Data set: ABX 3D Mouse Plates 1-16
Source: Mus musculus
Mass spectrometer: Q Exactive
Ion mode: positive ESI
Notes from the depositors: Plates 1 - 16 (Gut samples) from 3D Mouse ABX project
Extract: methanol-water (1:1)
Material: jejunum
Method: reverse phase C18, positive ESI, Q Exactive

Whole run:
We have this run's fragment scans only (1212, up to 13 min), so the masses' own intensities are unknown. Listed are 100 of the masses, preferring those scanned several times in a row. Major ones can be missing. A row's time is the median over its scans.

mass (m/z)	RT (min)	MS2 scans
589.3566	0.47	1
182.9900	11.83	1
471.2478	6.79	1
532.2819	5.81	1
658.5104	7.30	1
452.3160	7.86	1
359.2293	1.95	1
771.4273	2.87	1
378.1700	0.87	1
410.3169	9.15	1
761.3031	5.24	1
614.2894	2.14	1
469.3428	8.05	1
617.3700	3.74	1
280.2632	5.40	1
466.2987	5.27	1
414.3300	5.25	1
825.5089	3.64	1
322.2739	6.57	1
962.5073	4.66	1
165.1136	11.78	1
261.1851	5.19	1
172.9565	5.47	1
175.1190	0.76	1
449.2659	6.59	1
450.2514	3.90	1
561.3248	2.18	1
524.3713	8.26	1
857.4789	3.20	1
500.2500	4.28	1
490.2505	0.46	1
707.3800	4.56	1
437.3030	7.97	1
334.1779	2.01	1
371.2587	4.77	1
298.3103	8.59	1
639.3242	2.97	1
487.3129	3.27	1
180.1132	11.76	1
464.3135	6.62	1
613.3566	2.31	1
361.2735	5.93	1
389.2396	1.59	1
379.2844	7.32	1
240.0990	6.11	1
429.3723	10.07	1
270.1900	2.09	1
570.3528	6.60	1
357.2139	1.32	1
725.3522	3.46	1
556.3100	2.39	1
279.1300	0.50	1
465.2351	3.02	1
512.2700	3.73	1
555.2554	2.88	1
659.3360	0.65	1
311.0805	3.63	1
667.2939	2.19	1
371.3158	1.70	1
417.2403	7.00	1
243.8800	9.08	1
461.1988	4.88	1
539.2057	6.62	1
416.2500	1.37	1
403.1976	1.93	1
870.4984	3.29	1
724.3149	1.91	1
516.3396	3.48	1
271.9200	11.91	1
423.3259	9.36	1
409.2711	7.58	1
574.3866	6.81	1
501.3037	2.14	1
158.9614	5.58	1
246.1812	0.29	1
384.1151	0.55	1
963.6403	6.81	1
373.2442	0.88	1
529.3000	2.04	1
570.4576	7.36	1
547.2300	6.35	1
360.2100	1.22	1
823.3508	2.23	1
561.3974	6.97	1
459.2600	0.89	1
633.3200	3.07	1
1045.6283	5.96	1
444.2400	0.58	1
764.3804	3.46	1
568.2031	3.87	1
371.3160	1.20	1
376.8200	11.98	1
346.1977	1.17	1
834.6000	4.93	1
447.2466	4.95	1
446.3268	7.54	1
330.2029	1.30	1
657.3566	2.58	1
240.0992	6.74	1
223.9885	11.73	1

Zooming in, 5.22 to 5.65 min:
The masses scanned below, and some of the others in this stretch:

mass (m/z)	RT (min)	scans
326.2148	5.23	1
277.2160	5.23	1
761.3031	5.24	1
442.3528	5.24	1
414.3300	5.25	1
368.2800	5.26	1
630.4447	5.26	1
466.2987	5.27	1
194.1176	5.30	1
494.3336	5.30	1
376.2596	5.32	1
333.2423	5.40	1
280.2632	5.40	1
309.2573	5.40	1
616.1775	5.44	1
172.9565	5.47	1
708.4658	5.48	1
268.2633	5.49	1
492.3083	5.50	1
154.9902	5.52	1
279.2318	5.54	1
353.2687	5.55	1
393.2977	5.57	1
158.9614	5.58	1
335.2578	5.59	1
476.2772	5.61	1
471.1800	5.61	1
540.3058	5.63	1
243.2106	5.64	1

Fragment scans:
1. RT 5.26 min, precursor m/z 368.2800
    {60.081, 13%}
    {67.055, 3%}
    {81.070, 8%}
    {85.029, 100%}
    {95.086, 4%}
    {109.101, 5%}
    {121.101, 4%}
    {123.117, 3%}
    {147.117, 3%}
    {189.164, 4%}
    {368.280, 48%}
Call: Ion formula C21H38NO4+; adduct and structure open. Class: Fatty Acyls.
Peak assignments:
60.081: C3H10N+
81.070: C6H9+
85.029: C4H5O2+
109.101: C8H13+
368.280: C21H38NO4+ (precursor)

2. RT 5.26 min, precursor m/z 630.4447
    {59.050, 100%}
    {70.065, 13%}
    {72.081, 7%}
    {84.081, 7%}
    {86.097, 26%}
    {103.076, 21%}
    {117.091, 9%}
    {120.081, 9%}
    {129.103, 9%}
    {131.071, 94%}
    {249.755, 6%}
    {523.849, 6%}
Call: Ion formula probably C30H64NO12+.
Peak assignments:
59.050: C3H7O+
103.076: C5H11O2+
117.091: C6H13O2+
131.071: C6H11O3+

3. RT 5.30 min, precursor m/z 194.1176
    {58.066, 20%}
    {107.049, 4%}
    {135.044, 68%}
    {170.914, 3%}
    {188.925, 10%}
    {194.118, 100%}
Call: Tentatively (4-carboxyphenyl)methyl-trimethylazanium, C[N+](C)(C)Cc1ccc(C(=O)O)cc1 (C11H16NO2, [M]+).
Peak assignments:
58.066: C3H8N+
107.049: C7H7O+
135.044: C8H7O2+
194.118: C11H16NO2+ (precursor)
Ranked candidates for C11H16NO2 [M]+:
(4-carboxyphenyl)methyl-trimethylazanium, C[N+](C)(C)Cc1ccc(C(=O)O)cc1 0.56
(3-carboxyphenyl)methyl-trimethylazanium, C[N+](C)(C)Cc1cccc(C(=O)O)c1 0.06
not listed 0.38

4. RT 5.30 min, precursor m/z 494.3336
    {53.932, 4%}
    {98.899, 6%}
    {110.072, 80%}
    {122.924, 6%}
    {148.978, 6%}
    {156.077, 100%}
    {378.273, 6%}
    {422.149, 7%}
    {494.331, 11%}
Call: Likely formula C25H43N5O5 ([M+H]+, ion C25H44N5O5+).
Peak assignments:
110.072: C5H8N3+
156.077: C6H10N3O2+
378.273: C16H36N5O5+
494.331: C25H44N5O5+ (precursor)
Ranked candidates for C25H43N5O5 [M+H]+:
CCCCCCCCCCCCCC(=O)NCC(=O)NC(C)C(=O)NC(Cc1cnc[nH]1)C(=O)O 0.06
CC(C)CCCCCCCCCCC(=O)NC(CCC(N)=O)C(=O)NC(Cc1cnc[nH]1)C(=O)O (in silico) 0.06
CC(C)CCCCCCCCCCC(=O)NC(C)C(=O)NCC(=O)NC(Cc1cnc[nH]1)C(=O)O (in silico) 0.03
not listed 0.85

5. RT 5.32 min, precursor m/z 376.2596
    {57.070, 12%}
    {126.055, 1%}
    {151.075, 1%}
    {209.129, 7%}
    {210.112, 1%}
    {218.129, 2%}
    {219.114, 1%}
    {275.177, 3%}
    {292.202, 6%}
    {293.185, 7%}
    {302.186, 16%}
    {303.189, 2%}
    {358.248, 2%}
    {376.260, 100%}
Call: [M+H]+ of C21H33N3O3, probably CC(C)(C)C(=O)Nc1cc(NC(=O)C(C)(C)C)cc(NC(=O)C(C)(C)C)c1. Class: Benzene and substituted derivatives.
Peak assignments:
57.070: C4H9+ from *C(C)(C)C
126.055: C6H8NO2+
151.075: C9H11O2+
209.129: C11H17N2O2+
210.112: C11H16NO3+
218.129: C12H16N3O+
275.177: C16H23N2O2+ from *c1cc(NC(=O)C(C)(C)C)cc(NC(=O)C(C)(C)C)c1
292.202: C16H26N3O2+ from *Nc1cc(NC(=O)C(C)(C)C)cc(NC(=O)C(C)(C)C)c1
302.186: C17H24N3O2+
358.248: C21H32N3O2+
376.260: C21H34N3O3+ (precursor)
Ranked candidates for C21H33N3O3 [M+H]+:
CC(C)(C)C(=O)Nc1cc(NC(=O)C(C)(C)C)cc(NC(=O)C(C)(C)C)c1 0.76
not listed 0.24

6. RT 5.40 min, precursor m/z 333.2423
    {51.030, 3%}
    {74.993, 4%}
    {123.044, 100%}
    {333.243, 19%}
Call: Ion formula C21H33O3+; adduct and structure open.
Peak assignments:
123.044: C7H7O2+
333.243: C21H33O3+ (precursor)
Ranked candidates for C21H32O3 [M+H]+:
CC1(C)CCCC2(C)C1CCC(C)(O)C2Cc1ccc(O)c(O)c1 0.22
CC1(C)CCCC2(C)C1CCC(C)(O)C2Cc1cc(O)ccc1O 0.05
CC1(C)CCCC2(C)C1CCC(C)(O)C2Cc1c(O)cccc1O 0.03
not listed 0.70

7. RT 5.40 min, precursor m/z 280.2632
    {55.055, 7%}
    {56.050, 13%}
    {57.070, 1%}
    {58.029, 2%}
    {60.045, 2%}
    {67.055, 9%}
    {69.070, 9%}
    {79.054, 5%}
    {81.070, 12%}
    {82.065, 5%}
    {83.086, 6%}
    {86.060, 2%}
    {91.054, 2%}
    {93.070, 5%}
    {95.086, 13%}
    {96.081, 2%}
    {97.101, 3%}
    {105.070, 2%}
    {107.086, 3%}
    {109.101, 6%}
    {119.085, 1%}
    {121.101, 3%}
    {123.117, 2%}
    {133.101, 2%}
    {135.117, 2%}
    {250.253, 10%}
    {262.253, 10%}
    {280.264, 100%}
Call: Ion formula C18H34NO+; adduct and structure open.
Peak assignments:
55.055: C4H7+
56.050: C3H6N+
57.070: C4H9+
58.029: C2H4NO+
60.045: C2H6NO+
67.055: C5H7+
69.070: C5H9+
79.054: C6H7+
81.070: C6H9+
82.065: C5H8N+
83.086: C6H11+
86.060: C4H8NO+
91.054: C7H7+
93.070: C7H9+
95.086: C7H11+
96.081: C6H10N+
97.101: C7H13+
105.070: C8H9+
107.086: C8H11+
109.101: C8H13+
119.085: C9H11+
121.101: C9H13+
123.117: C9H15+
133.101: C10H13+
135.117: C10H15+
250.253: C17H32N+
262.253: C18H32N+
280.264: C18H34NO+ (precursor)

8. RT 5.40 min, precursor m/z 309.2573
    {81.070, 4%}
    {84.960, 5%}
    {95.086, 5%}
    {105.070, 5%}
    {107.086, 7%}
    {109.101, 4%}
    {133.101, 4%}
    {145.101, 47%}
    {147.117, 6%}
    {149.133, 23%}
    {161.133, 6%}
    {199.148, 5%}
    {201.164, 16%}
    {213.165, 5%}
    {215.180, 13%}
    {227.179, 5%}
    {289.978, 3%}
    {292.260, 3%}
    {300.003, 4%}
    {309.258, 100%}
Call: Ion formula probably C23H33+.
Peak assignments:
81.070: C6H9+
95.086: C7H11+
105.070: C8H9+
107.086: C8H11+
109.101: C8H13+
133.101: C10H13+
145.101: C11H13+
147.117: C11H15+
149.133: C11H17+
161.133: C12H17+
199.148: C15H19+
201.164: C15H21+
213.165: C16H21+
215.180: C16H23+
227.179: C17H23+
309.258: C23H33+ (precursor)

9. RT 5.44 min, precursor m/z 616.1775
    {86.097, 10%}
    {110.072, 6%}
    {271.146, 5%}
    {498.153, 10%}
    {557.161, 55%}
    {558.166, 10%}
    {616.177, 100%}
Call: Low-mass fragments fit 110.072 C5H8N3+, 86.097 C5H12N+. Commonly read as 86.097 (leucine or isoleucine immonium), though other structures fit.

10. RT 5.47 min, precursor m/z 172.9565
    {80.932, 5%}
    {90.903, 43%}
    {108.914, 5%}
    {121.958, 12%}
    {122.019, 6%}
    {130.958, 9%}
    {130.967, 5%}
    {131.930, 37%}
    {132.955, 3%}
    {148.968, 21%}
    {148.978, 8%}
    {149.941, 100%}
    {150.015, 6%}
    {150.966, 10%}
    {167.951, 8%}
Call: Likely inorganic or metal-containing ion.

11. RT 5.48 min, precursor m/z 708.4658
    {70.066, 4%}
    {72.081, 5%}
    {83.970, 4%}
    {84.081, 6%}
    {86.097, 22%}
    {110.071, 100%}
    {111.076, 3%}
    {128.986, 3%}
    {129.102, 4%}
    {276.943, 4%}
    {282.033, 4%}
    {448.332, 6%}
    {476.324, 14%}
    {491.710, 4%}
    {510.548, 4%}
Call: Low-mass fragments fit 110.071 C5H8N3+, 86.097 C5H12N+, 84.081 C5H10N+, 72.081 C4H10N+. Commonly read as 110.071 (histidine immonium), 86.097 (leucine or isoleucine immonium), though other structures fit.

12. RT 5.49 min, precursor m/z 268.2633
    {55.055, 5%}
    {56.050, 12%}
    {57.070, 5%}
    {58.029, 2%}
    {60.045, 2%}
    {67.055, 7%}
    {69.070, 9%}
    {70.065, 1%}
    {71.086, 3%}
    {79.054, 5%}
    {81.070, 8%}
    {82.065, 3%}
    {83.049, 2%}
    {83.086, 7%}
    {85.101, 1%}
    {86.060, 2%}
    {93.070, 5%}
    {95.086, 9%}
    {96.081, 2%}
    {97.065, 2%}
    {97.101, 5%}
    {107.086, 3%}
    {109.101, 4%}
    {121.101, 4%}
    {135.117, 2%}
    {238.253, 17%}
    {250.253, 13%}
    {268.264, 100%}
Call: Ion formula C17H34NO+; adduct and structure open.
Peak assignments:
55.055: C4H7+
56.050: C3H6N+
57.070: C4H9+
58.029: C2H4NO+
60.045: C2H6NO+
67.055: C5H7+
69.070: C5H9+
70.065: C4H8N+
71.086: C5H11+
79.054: C6H7+
81.070: C6H9+
82.065: C5H8N+
83.049: C5H7O+
83.086: C6H11+
85.101: C6H13+
86.060: C4H8NO+
93.070: C7H9+
95.086: C7H11+
96.081: C6H10N+
97.065: C6H9O+
97.101: C7H13+
107.086: C8H11+
109.101: C8H13+
121.101: C9H13+
135.117: C10H15+
238.253: C16H32N+
250.253: C17H32N+
268.264: C17H34NO+ (precursor)

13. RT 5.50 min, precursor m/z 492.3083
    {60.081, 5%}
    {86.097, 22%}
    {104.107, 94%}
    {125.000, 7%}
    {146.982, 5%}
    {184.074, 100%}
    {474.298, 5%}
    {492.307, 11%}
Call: A weak lead: LPC 16:2, C24H46NO7P, [M+H]+.
Peak assignments:
60.081: C3H10N+
86.097: C5H12N+
104.107: C5H14NO+
125.000: C2H6O4P+
184.074: C5H15NO4P+
474.298: C24H45NO6P+
492.307: C24H47NO7P+ (precursor)

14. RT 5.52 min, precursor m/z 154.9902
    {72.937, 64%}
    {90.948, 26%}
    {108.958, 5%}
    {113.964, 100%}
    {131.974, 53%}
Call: Likely inorganic or metal-containing ion.

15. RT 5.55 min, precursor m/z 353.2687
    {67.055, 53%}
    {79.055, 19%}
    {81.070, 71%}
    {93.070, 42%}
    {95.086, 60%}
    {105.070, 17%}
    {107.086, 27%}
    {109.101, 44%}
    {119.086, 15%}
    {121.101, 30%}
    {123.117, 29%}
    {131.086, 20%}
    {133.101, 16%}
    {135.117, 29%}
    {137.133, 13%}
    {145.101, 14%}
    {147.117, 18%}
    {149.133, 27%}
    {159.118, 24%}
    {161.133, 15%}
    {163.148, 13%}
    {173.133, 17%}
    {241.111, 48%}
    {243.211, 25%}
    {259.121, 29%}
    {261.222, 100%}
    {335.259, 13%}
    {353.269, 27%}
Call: A weak lead: MG 18:3, C21H36O4, [M+H]+.
Peak assignments:
67.055: C5H7+
79.055: C6H7+
81.070: C6H9+
93.070: C7H9+
95.086: C7H11+
105.070: C8H9+
107.086: C8H11+
109.101: C8H13+
119.086: C9H11+
121.101: C9H13+
123.117: C9H15+
131.086: C10H11+
133.101: C10H13+
135.117: C10H15+
137.133: C10H17+
145.101: C11H13+
147.117: C11H15+
149.133: C11H17+
159.118: C12H15+
161.133: C12H17+
163.148: C12H19+
173.133: C13H17+
243.211: C18H27+
261.222: C18H29O+
335.259: C21H35O3+
353.269: C21H37O4+ (precursor)

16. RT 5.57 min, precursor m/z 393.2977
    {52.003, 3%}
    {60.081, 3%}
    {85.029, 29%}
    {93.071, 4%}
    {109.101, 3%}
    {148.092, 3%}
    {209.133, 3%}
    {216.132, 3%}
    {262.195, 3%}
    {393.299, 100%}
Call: [M+Na]+ of C22H42O4, probably Di(2-ethylhexyl) adipate, CCCCC(CC)COC(=O)CCCCC(=O)OCC(CC)CCCC. Class: Fatty Acyls. Another ion of the same compound would help confirm this.
Peak assignments:
85.029: C4H5O2+
93.071: C7H9+
109.101: C8H13+
393.299: C22H42NaO4+ (precursor)

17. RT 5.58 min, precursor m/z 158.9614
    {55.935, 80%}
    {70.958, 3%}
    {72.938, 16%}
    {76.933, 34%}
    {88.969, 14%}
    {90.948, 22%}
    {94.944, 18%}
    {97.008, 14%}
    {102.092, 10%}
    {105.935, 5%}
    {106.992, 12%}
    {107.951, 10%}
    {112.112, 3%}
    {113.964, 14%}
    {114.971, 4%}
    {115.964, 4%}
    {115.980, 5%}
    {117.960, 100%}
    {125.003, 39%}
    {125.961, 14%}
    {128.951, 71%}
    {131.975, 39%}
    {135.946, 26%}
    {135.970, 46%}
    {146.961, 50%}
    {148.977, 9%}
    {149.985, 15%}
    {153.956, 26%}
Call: Likely salt cluster ion.

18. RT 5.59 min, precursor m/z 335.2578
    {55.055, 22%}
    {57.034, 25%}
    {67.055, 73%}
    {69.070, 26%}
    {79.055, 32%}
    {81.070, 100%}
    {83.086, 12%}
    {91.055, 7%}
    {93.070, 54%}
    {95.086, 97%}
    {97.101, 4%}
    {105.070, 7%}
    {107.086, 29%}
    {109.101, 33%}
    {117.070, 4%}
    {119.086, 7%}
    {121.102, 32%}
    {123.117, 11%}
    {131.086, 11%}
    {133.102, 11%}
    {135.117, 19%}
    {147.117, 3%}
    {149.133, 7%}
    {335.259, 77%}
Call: Appears at about the same time as scan 15, and together they fit one molecule, C21H36O4, as [M+H]+ there and [M+H-H2O]+ here. The ion is then C21H35O3+.
Peak assignments:
55.055: C4H7+
57.034: C3H5O+
67.055: C5H7+
69.070: C5H9+
79.055: C6H7+
81.070: C6H9+
83.086: C6H11+
91.055: C7H7+
93.070: C7H9+
95.086: C7H11+
97.101: C7H13+
105.070: C8H9+
107.086: C8H11+
109.101: C8H13+
119.086: C9H11+
121.102: C9H13+
123.117: C9H15+
131.086: C10H11+
133.102: C10H13+
135.117: C10H15+
149.133: C11H17+
335.259: C21H35O3+ (precursor)

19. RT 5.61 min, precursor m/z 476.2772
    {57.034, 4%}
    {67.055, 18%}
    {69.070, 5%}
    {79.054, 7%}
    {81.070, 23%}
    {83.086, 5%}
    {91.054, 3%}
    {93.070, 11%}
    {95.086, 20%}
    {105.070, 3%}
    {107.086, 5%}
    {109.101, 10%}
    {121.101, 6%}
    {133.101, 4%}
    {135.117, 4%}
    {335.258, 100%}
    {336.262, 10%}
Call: [M+H]+ of LPE 18:3, C23H42NO7P (rule-based lipid annotation). Double-bond position and branching are not determined.
Peak assignments:
67.055: C5H7+
69.070: C5H9+
79.054: C6H7+
81.070: C6H9+
83.086: C6H11+
93.070: C7H9+
95.086: C7H11+
107.086: C8H11+
109.101: C8H13+
121.101: C9H13+
133.101: C10H13+
135.117: C10H15+
335.258: C21H35O3+

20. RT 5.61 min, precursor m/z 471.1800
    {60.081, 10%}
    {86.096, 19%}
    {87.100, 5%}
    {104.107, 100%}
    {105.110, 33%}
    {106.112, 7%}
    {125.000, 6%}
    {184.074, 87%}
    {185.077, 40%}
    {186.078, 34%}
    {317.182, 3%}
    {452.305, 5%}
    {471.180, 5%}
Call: Low-mass fragments fit 104.107 C5H14NO+, 86.096 C5H12N+, 60.081 C3H10N+. Commonly read as 104.107 (choline), though other structures fit.

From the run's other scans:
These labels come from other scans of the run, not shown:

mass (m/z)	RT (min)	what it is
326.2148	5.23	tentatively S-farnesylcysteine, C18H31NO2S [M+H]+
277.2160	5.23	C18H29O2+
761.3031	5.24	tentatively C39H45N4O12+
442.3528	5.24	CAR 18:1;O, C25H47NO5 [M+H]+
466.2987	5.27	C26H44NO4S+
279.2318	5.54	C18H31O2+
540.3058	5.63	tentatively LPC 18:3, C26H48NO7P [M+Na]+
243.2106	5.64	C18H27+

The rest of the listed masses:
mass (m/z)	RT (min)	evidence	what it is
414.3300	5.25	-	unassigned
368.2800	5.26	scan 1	C21H38NO4+
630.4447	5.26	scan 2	tentatively C30H64NO12+
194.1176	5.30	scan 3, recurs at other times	tentatively (4-carboxyphenyl)methyl-trimethylazanium, C11H16NO2 [M]+, usually a lab contaminant (perhaps background, or a peak's tail)
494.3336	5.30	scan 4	probably C25H43N5O5 [M+H]+
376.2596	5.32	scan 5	likely CC(C)(C)C(=O)Nc1cc(NC(=O)C(C)(C)C)cc(NC(=O)C(C)(C)C)c1, C21H33N3O3 [M+H]+, usually a lab contaminant
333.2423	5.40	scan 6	C21H33O3+
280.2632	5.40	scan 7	C18H34NO+
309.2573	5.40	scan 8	tentatively C23H33+
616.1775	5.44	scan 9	unassigned
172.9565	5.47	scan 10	probably an inorganic or metal-containing ion
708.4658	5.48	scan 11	unassigned
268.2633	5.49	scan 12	C17H34NO+
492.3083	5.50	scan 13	tentatively LPC 16:2, C24H46NO7P [M+H]+
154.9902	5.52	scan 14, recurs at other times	probably an inorganic or metal-containing ion (perhaps background, or a peak's tail)
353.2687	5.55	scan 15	tentatively MG 18:3, C21H36O4 [M+H]+
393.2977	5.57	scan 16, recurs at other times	likely Di(2-ethylhexyl) adipate, C22H42O4 [M+Na]+, usually a lab contaminant (perhaps background, or a peak's tail)
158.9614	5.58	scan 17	probably a salt cluster ion
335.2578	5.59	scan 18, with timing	probably [M+H-H2O]+ of the molecule that gives 353.2687 (tentatively MG 18:3)
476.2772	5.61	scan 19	LPE 18:3, C23H42NO7P [M+H]+
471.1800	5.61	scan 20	unassigned

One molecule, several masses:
- At 5.55 min, 2 masses probably come from one molecule, tentatively MG 18:3 (C21H36O4): 353.2687 [M+H]+ and 335.2578 [M+H-H2O]+.